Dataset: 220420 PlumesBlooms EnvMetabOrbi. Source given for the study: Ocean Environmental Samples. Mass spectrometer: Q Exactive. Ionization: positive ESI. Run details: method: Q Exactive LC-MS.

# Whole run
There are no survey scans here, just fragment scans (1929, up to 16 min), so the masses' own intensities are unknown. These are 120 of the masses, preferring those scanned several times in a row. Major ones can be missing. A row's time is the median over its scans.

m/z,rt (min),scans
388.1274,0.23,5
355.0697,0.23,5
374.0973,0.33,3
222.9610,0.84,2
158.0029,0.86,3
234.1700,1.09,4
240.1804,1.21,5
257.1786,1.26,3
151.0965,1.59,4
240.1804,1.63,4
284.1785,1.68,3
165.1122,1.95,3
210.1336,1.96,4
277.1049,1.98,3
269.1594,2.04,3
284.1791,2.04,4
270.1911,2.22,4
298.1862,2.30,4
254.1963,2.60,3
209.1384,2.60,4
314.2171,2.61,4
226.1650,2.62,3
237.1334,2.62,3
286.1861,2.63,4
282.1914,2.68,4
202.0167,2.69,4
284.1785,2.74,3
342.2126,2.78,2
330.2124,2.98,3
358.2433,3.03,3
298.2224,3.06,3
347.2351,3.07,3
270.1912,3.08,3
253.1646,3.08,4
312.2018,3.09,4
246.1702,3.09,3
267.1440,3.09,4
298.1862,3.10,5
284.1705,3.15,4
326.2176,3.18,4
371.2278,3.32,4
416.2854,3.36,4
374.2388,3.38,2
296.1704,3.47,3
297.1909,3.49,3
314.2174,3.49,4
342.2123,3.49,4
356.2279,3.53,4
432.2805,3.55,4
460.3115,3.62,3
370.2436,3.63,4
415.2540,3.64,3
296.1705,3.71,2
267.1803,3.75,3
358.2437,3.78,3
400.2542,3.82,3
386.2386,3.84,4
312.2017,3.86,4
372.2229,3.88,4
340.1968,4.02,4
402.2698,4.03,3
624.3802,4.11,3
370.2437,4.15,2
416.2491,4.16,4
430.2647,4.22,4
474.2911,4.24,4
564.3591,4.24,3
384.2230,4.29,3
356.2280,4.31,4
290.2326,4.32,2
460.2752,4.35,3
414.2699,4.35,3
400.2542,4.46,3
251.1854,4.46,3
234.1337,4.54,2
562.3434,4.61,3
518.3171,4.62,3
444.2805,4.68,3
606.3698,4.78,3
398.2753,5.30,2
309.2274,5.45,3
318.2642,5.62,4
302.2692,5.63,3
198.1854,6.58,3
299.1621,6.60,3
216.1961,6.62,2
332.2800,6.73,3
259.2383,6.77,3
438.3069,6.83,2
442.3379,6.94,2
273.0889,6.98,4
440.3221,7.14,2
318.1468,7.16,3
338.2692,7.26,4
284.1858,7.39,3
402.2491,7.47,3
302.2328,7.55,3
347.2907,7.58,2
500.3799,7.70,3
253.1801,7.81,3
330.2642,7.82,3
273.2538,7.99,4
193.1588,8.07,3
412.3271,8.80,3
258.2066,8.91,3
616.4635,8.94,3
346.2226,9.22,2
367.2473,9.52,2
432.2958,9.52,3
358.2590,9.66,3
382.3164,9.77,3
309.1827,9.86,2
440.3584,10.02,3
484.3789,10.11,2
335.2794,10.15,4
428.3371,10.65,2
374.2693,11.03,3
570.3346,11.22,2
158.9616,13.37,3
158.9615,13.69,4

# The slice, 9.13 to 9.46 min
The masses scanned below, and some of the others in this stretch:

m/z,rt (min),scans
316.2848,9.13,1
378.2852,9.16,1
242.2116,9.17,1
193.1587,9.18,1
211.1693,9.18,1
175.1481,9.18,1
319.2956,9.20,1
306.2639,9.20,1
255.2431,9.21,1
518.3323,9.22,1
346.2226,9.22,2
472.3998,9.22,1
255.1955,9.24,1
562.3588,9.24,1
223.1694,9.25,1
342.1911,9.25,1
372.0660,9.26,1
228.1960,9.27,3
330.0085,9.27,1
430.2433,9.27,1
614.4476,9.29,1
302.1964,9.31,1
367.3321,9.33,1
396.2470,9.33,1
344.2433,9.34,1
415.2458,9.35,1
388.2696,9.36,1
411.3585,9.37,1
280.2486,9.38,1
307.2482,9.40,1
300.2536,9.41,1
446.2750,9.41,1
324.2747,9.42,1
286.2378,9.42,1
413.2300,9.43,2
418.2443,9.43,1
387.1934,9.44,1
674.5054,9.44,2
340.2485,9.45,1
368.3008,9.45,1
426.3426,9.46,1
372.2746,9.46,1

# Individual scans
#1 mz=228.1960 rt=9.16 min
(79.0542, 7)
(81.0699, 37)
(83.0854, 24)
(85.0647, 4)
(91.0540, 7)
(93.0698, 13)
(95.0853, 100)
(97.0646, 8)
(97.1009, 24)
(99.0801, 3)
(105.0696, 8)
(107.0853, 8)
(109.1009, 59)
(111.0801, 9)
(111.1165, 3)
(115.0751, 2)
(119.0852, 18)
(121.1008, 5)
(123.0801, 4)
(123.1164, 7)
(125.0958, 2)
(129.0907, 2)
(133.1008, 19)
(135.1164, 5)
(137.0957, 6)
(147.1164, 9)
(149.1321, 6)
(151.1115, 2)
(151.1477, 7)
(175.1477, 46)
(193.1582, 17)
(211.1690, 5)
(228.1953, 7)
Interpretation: The ion is C13H26NO2+. Likely class: Fatty Acyls.
Annotated peaks: 79.0542 C6H7+ | 81.0699 C6H9+ | 83.0854 C6H11+ | 85.0647 C5H9O+ | 91.0540 C7H7+ | 93.0698 C7H9+ | 95.0853 C7H11+ | 97.0646 C6H9O+ | 97.1009 C7H13+ | 105.0696 C8H9+ | 107.0853 C8H11+ | 109.1009 C8H13+ | 111.0801 C7H11O+ | 119.0852 C9H11+ | 121.1008 C9H13+ | 123.0801 C8H11O+ | 123.1164 C9H15+ | 135.1164 C10H15+ | 147.1164 C11H15+ | 149.1321 C11H17+ | 151.1477 C11H19+ (C2H7NO2 lost) | 175.1477 C13H19+ (2 H2O + NH3 lost) | 193.1582 C13H21O+ (H2O + NH3 lost) | 211.1690 C13H23O2+ (NH3 lost) | 228.1953 C13H26NO2+ precursor

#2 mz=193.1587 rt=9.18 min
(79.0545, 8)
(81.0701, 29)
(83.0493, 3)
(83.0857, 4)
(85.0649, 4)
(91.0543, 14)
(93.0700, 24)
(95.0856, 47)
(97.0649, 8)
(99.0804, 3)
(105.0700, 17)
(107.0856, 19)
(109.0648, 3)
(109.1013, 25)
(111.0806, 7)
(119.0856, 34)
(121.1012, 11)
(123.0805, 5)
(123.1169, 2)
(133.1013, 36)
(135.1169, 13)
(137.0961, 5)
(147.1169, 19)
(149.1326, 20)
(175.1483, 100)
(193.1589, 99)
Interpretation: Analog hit: FA 14:1 | [M+H-H2O]+ | delta -16.0313 | -CH4. Ion formula C13H21O+. Treat the relationship as a lead only.
Annotated peaks: 79.0545 C6H7+ | 81.0701 C6H9+ | 83.0493 C5H7O+ | 83.0857 C6H11+ | 85.0649 C5H9O+ | 91.0543 C7H7+ | 93.0700 C7H9+ | 95.0856 C7H11+ (C6H10O lost) | 97.0649 C6H9O+ (C7H12 lost) | 99.0804 C6H11O+ (C7H10 lost) | 105.0700 C8H9+ (C5H12O lost) | 107.0856 C8H11+ (C5H10O lost) | 109.0648 C7H9O+ (C6H12 lost) | 109.1013 C8H13+ (C5H8O lost) | 111.0806 C7H11O+ (C6H10 lost) | 119.0856 C9H11+ (C4H10O lost) | 121.1012 C9H13+ (C4H8O lost) | 123.0805 C8H11O+ (C5H10 lost) | 123.1169 C9H15+ (C4H6O lost) | 135.1169 C10H15+ (C3H6O lost) | 137.0961 C9H13O+ (C4H8 lost) | 147.1169 C11H15+ (C2H6O lost) | 149.1326 C11H17+ (C2H4O lost) | 175.1483 C13H19+ (H2O lost) | 193.1589 C13H21O+ precursor

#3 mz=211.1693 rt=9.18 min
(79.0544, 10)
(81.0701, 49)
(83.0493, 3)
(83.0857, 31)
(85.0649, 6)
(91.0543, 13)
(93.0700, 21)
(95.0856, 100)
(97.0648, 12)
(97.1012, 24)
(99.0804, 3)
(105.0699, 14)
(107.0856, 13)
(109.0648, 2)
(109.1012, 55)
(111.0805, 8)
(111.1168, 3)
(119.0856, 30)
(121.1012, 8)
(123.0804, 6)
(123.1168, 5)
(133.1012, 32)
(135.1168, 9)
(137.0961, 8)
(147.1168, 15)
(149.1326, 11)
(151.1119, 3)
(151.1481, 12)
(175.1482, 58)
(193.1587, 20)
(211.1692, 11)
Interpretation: Level 3: related to the [M+H-H2O]+ ion of 3-hydroxylauric acid, CCCCCCCCCC(O)CC(=O)O, with +C (+12.0000 Da). That gives C13H23O2+. The scaffold is a hypothesis.
Annotated peaks: 79.0544 C6H7+ | 81.0701 C6H9+ | 83.0493 C5H7O+ | 83.0857 C6H11+ | 85.0649 C5H9O+ | 91.0543 C7H7+ | 93.0700 C7H9+ | 95.0856 C7H11+ | 97.0648 C6H9O+ | 97.1012 C7H13+ | 99.0804 C6H11O+ | 105.0699 C8H9+ | 107.0856 C8H11+ | 109.0648 C7H9O+ | 109.1012 C8H13+ | 111.0805 C7H11O+ | 111.1168 C8H15+ | 121.1012 C9H13+ (C4H10O2 lost) | 123.0804 C8H11O+ (C5H12O lost) | 123.1168 C9H15+ (C4H8O2 lost) | 135.1168 C10H15+ (C3H8O2 lost) | 137.0961 C9H13O+ (C4H10O lost) | 147.1168 C11H15+ | 149.1326 C11H17+ (C2H6O2 lost) | 151.1119 C10H15O+ (C3H8O lost) | 151.1481 C11H19+ (C2H4O2 lost) | 175.1482 C13H19+ (2 H2O lost) | 193.1587 C13H21O+ (H2O lost) | 211.1692 C13H23O2+ precursor

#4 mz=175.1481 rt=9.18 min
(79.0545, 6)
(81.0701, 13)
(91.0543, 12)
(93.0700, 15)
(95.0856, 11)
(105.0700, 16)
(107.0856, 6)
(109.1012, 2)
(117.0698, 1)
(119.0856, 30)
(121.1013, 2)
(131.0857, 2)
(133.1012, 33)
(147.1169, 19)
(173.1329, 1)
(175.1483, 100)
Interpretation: The ion is C13H19+.
Annotated peaks: 79.0545 C6H7+ (C7H12 lost) | 81.0701 C6H9+ (C7H10 lost) | 91.0543 C7H7+ (C6H12 lost) | 93.0700 C7H9+ (C6H10 lost) | 95.0856 C7H11+ (C6H8 lost) | 105.0700 C8H9+ (C5H10 lost) | 107.0856 C8H11+ (C5H8 lost) | 109.1012 C8H13+ (C5H6 lost) | 119.0856 C9H11+ (C4H8 lost) | 121.1013 C9H13+ (C4H6 lost) | 131.0857 C10H11+ (C3H8 lost) | 147.1169 C11H15+ (C2H4 lost) | 175.1483 C13H19+ precursor

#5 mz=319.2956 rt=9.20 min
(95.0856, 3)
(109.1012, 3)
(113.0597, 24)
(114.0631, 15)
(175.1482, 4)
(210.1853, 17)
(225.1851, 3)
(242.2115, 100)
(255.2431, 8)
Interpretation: Tentative composition C17H39N2O3+. This ion alone may not settle the call.
Annotated peaks: 113.0597 C6H9O2+ | 242.2115 C14H28NO2+ | 255.2431 C15H31N2O+

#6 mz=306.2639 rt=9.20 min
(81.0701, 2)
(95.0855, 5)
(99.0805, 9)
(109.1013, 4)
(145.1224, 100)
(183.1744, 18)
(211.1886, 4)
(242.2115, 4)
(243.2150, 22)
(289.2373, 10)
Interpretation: Tentative composition C16H36NO4+.
Annotated peaks: 95.0855 C7H11+ | 99.0805 C6H11O+ | 109.1013 C8H13+ | 145.1224 C8H17O2+ | 289.2373 C16H33O4+ (NH3 lost)

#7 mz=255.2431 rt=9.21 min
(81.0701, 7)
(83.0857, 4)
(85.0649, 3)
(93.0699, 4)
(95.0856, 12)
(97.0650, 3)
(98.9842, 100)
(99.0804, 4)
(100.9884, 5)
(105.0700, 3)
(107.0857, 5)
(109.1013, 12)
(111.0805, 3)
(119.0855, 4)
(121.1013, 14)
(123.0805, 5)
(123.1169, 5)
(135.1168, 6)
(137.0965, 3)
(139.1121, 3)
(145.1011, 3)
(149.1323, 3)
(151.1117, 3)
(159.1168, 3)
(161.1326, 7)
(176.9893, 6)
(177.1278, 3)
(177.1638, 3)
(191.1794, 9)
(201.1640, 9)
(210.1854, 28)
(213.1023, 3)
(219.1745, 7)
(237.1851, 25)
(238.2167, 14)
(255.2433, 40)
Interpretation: Tentative composition C15H31N2O+. The call may need more than this one scan.

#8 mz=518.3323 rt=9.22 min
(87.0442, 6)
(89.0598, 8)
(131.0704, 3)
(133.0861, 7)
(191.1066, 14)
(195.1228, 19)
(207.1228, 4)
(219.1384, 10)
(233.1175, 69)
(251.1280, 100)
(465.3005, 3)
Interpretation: Tentative composition C26H48NO9+.
Annotated peaks: 87.0442 C4H7O2+ | 89.0598 C4H9O2+ | 191.1066 C12H15O2+ | 195.1228 C8H19O5+ | 219.1384 C14H19O2+ | 233.1175 C14H17O3+ | 251.1280 C14H19O4+

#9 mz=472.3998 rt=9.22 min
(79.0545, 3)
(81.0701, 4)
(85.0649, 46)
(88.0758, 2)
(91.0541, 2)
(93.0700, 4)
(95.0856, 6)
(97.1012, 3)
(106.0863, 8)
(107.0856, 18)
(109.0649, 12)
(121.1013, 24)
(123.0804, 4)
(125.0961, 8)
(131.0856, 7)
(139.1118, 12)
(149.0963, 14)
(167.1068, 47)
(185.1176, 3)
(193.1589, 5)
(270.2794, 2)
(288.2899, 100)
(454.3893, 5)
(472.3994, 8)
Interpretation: Tentative composition C27H54NO5+.
Annotated peaks: 81.0701 C6H9+ | 85.0649 C5H9O+ | 95.0856 C7H11+ | 106.0863 C4H12NO2+ | 107.0856 C8H11+ | 109.0649 C7H9O+ | 121.1013 C9H13+ | 125.0961 C8H13O+ | 131.0856 C10H11+ | 139.1118 C9H15O+ | 149.0963 C10H13O+ | 167.1068 C10H15O2+ | 193.1589 C13H21O+ | 288.2899 C17H38NO2+ | 454.3893 C27H52NO4+ (H2O lost) | 472.3994 C27H54NO5+ precursor

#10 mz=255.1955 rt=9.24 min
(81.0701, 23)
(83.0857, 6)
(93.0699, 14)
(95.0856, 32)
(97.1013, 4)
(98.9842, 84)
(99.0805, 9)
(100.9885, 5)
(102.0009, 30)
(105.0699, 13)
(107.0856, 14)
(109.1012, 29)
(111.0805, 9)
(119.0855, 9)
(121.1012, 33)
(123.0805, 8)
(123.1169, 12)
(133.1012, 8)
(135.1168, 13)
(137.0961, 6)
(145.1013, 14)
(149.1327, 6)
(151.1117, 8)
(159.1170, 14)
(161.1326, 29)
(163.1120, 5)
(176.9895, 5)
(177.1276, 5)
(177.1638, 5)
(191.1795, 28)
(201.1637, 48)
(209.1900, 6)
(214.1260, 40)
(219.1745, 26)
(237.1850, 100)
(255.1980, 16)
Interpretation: Likely formula C15H26O3 ([M+H]+, ion C15H27O3+).
Annotated peaks: 81.0701 C6H9+ | 83.0857 C6H11+ | 93.0699 C7H9+ | 95.0856 C7H11+ | 97.1013 C7H13+ | 99.0805 C6H11O+ | 105.0699 C8H9+ | 107.0856 C8H11+ | 109.1012 C8H13+ | 111.0805 C7H11O+ | 119.0855 C9H11+ | 121.1012 C9H13+ | 123.0805 C8H11O+ | 123.1169 C9H15+ | 135.1168 C10H15+ | 137.0961 C9H13O+ | 149.1327 C11H17+ | 151.1117 C10H15O+ | 159.1170 C12H15+ | 161.1326 C12H17+ | 177.1276 C12H17O+ | 177.1638 C13H21+ (C2H6O3 lost) | 191.1795 C14H23+ (CH2O2 + H2O lost) | 201.1637 C15H21+ (3 H2O lost) | 209.1900 C14H25O+ (CH2O2 lost) | 219.1745 C15H23O+ (2 H2O lost) | 237.1850 C15H25O2+ (H2O lost) | 255.1980 C15H27O3+ precursor

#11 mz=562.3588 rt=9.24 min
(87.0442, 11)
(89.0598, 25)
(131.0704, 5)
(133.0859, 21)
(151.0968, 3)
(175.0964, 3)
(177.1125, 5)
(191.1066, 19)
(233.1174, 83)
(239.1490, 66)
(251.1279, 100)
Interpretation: Tentative composition C28H52NO10+.
Annotated peaks: 87.0442 C4H7O2+ | 89.0598 C4H9O2+ | 131.0704 C6H11O3+ | 177.1125 C8H17O4+ | 191.1066 C12H15O2+ | 233.1174 C14H17O3+ | 239.1490 C10H23O6+ | 251.1279 C14H19O4+

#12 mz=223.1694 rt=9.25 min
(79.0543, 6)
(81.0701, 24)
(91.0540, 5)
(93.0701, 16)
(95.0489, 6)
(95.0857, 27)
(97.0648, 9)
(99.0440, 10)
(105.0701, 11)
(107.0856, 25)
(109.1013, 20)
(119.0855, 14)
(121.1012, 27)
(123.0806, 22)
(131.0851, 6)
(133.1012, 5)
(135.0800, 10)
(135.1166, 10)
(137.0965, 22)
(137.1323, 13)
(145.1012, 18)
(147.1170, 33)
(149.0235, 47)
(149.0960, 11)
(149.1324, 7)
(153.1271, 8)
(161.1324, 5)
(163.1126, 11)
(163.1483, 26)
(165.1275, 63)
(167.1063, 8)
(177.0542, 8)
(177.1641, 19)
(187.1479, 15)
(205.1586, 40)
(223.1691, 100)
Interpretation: Likely formula C14H22O2 ([M+H]+, ion C14H23O2+).
Annotated peaks: 79.0543 C6H7+ | 81.0701 C6H9+ | 91.0540 C7H7+ | 93.0701 C7H9+ | 95.0489 C6H7O+ | 95.0857 C7H11+ | 97.0648 C6H9O+ | 99.0440 C5H7O2+ | 105.0701 C8H9+ | 107.0856 C8H11+ | 109.1013 C8H13+ | 119.0855 C9H11+ | 121.1012 C9H13+ | 123.0806 C8H11O+ | 135.0800 C9H11O+ (C5H12O lost) | 135.1166 C10H15+ (C4H8O2 lost) | 137.0965 C9H13O+ (C5H10O lost) | 137.1323 C10H17+ (C4H6O2 lost) | 145.1012 C11H13+ | 147.1170 C11H15+ (C3H8O2 lost) | 149.0960 C10H13O+ (C4H10O lost) | 149.1324 C11H17+ (C3H6O2 lost) | 153.1271 C10H17O+ (C4H6O lost) | 161.1324 C12H17+ (C2H6O2 lost) | 163.1126 C11H15O+ (C3H8O lost) | 163.1483 C12H19+ (C2H4O2 lost) | 165.1275 C11H17O+ (C3H6O lost) | 167.1063 C10H15O2+ (C4H8 lost) | 177.1641 C13H21+ (CH2O2 lost) | 187.1479 C14H19+ (2 H2O lost) | 205.1586 C14H21O+ (H2O lost) | 223.1691 C14H23O2+ precursor

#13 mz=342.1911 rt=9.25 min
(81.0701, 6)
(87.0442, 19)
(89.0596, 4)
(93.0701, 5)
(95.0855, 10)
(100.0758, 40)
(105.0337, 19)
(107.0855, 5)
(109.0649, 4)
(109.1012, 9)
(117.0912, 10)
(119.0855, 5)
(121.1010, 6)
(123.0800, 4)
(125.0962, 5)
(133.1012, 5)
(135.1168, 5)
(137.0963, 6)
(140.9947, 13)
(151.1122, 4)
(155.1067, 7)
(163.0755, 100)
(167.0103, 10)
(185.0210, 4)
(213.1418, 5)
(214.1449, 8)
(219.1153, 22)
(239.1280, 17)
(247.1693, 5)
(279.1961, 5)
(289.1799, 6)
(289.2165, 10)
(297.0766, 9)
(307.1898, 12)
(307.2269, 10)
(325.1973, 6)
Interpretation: The ion is C17H28NO6+. This scan alone may not settle the call.
Annotated peaks: 81.0701 C6H9+ | 87.0442 C4H7O2+ | 89.0596 C4H9O2+ | 93.0701 C7H9+ | 95.0855 C7H11+ | 105.0337 C7H5O+ | 107.0855 C8H11+ | 109.1012 C8H13+ | 117.0912 C6H13O2+ | 119.0855 C9H11+ | 121.1010 C9H13+ | 123.0800 C8H11O+ | 125.0962 C8H13O+ | 135.1168 C10H15+ | 137.0963 C9H13O+ | 151.1122 C10H15O+ | 155.1067 C9H15O2+ | 163.0755 C10H11O2+ | 214.1449 C11H20NO3+ | 239.1280 C13H19O4+ | 247.1693 C16H23O2+ (CH5NO4 lost)

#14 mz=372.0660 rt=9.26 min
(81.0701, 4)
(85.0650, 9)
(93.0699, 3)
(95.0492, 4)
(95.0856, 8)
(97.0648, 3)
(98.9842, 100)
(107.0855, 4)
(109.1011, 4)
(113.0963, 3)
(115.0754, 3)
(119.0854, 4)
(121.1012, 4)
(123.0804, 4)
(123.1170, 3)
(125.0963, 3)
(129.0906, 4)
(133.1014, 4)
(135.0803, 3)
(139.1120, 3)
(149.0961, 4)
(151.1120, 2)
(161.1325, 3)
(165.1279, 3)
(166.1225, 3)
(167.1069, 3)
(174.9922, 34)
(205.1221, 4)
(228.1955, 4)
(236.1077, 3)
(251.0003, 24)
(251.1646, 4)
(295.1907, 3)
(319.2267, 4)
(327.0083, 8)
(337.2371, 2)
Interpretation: Tentative composition C11H26Cl3NO4P+.
Annotated peaks: 85.0650 C5H9O+ | 95.0492 C6H7O+ | 95.0856 C7H11+ | 107.0855 C8H11+ | 109.1011 C8H13+ | 123.0804 C8H11O+ | 149.0961 C10H13O+ | 327.0083 C9H19Cl3O4P+ (C2H7N lost)

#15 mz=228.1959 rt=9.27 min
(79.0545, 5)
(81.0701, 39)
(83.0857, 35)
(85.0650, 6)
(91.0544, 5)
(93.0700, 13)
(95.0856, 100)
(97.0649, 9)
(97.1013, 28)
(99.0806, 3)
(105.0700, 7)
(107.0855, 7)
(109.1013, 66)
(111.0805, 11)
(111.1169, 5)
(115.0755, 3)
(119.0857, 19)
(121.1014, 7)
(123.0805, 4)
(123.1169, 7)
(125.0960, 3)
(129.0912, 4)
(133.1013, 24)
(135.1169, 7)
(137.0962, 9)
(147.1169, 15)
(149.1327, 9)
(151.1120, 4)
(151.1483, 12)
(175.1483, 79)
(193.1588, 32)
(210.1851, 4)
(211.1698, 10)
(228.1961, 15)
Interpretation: The ion is C13H26NO2+.
Annotated peaks: 79.0545 C6H7+ | 81.0701 C6H9+ | 83.0857 C6H11+ | 85.0650 C5H9O+ | 91.0544 C7H7+ | 93.0700 C7H9+ | 95.0856 C7H11+ | 97.0649 C6H9O+ | 97.1013 C7H13+ | 105.0700 C8H9+ | 107.0855 C8H11+ | 109.1013 C8H13+ | 111.0805 C7H11O+ | 111.1169 C8H15+ | 119.0857 C9H11+ | 121.1014 C9H13+ | 123.0805 C8H11O+ | 123.1169 C9H15+ | 135.1169 C10H15+ | 147.1169 C11H15+ | 149.1327 C11H17+ | 151.1120 C10H15O+ | 151.1483 C11H19+ (C2H7NO2 lost) | 175.1483 C13H19+ (2 H2O + NH3 lost) | 193.1588 C13H21O+ (H2O + NH3 lost) | 211.1698 C13H23O2+ (NH3 lost) | 228.1961 C13H26NO2+ precursor

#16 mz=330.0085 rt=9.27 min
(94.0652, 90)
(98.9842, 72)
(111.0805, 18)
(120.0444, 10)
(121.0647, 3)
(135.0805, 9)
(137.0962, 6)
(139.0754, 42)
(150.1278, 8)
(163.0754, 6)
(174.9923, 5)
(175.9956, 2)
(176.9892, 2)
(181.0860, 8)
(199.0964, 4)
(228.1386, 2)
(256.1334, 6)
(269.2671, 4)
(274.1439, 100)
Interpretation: Fragments with one fitting formula: 111.0805 C7H11O+, 94.0652 C6H8N+. Formula: undetermined. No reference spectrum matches.

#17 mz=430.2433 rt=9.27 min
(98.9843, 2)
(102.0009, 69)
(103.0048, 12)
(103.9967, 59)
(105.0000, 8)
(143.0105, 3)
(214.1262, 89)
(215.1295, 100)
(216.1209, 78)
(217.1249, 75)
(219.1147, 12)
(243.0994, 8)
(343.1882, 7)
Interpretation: The ion is C21H36NO8+. This scan alone may not settle the call.

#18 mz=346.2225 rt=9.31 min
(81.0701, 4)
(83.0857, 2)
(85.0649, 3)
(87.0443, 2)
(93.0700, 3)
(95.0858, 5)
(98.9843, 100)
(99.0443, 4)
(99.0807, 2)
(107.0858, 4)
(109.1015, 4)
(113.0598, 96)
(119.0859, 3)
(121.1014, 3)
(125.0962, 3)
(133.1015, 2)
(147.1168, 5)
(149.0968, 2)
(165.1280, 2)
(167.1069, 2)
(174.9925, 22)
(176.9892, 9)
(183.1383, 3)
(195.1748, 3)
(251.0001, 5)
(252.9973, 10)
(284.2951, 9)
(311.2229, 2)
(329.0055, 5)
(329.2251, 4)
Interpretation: Tentative composition C17H32NO6+. This ion alone may not settle the call.

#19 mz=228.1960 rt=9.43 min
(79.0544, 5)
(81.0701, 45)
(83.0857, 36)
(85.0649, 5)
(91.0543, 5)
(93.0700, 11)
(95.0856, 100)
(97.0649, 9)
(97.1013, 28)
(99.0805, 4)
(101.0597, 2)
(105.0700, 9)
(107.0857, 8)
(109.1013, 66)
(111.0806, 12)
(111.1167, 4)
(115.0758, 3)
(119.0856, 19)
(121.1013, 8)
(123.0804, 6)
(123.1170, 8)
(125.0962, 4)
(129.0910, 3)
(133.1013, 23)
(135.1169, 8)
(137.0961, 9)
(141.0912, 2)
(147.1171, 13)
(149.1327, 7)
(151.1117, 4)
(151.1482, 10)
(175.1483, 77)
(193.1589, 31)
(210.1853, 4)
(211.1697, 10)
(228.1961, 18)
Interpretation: The ion is C13H26NO2+.
Annotated peaks: 79.0544 C6H7+ | 81.0701 C6H9+ | 83.0857 C6H11+ | 85.0649 C5H9O+ | 91.0543 C7H7+ | 93.0700 C7H9+ | 95.0856 C7H11+ | 97.0649 C6H9O+ | 97.1013 C7H13+ | 105.0700 C8H9+ | 107.0857 C8H11+ | 109.1013 C8H13+ | 111.0806 C7H11O+ | 111.1167 C8H15+ | 119.0856 C9H11+ | 121.1013 C9H13+ | 123.0804 C8H11O+ | 123.1170 C9H15+ | 135.1169 C10H15+ | 147.1171 C11H15+ | 149.1327 C11H17+ | 151.1117 C10H15O+ | 151.1482 C11H19+ (C2H7NO2 lost) | 175.1483 C13H19+ (2 H2O + NH3 lost) | 193.1589 C13H21O+ (H2O + NH3 lost) | 210.1853 C13H24NO+ (H2O lost) | 211.1697 C13H23O2+ (NH3 lost) | 228.1961 C13H26NO2+ precursor

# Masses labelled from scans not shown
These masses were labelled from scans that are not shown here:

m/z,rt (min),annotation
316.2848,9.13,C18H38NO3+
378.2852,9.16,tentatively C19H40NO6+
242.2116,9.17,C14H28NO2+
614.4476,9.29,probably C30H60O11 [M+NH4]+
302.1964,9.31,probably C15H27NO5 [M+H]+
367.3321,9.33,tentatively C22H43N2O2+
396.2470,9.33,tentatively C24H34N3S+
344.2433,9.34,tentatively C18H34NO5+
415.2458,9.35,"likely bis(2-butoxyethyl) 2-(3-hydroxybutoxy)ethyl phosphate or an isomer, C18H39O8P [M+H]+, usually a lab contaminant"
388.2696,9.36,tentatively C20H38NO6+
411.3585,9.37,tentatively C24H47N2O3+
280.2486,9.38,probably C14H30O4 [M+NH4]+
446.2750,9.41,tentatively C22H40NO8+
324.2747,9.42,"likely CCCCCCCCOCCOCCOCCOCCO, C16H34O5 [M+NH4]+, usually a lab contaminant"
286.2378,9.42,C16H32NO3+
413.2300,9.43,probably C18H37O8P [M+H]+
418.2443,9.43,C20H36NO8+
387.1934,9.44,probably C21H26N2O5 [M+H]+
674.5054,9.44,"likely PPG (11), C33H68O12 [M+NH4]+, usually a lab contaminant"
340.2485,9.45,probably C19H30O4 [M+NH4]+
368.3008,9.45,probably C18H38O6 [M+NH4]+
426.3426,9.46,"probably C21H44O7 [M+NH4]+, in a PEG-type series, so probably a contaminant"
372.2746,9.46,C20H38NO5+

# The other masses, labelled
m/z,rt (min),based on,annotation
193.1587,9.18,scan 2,C13H21O+
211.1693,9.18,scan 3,C13H23O2+
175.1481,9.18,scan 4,C13H19+
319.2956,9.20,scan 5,tentatively C17H39N2O3+
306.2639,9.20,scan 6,tentatively C16H36NO4+
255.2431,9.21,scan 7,tentatively C15H31N2O+
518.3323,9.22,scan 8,tentatively C26H48NO9+
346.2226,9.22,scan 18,tentatively C17H32NO6+
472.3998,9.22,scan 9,tentatively C27H54NO5+
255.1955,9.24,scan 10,probably C15H26O3 [M+H]+
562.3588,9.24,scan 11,tentatively C28H52NO10+
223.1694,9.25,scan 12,probably C14H22O2 [M+H]+
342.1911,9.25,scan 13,probably C17H28NO6+
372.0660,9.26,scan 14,tentatively C11H26Cl3NO4P+
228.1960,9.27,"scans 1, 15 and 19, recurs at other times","C13H26NO2+ (perhaps background, or a peak's tail)"
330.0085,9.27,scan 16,unknown
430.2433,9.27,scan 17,probably C21H36NO8+
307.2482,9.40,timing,"probably [M+H]+ of the molecule that gives 324.2747 (likely CCCCCCCCOCCOCCOCCOCCO), usually a lab contaminant"
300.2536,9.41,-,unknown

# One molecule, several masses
- At 9.42 min, 2 masses probably come from one molecule, likely CCCCCCCCOCCOCCOCCOCCO (C16H34O5), usually a lab contaminant: 324.2747 [M+NH4]+ and 307.2482 [M+H]+.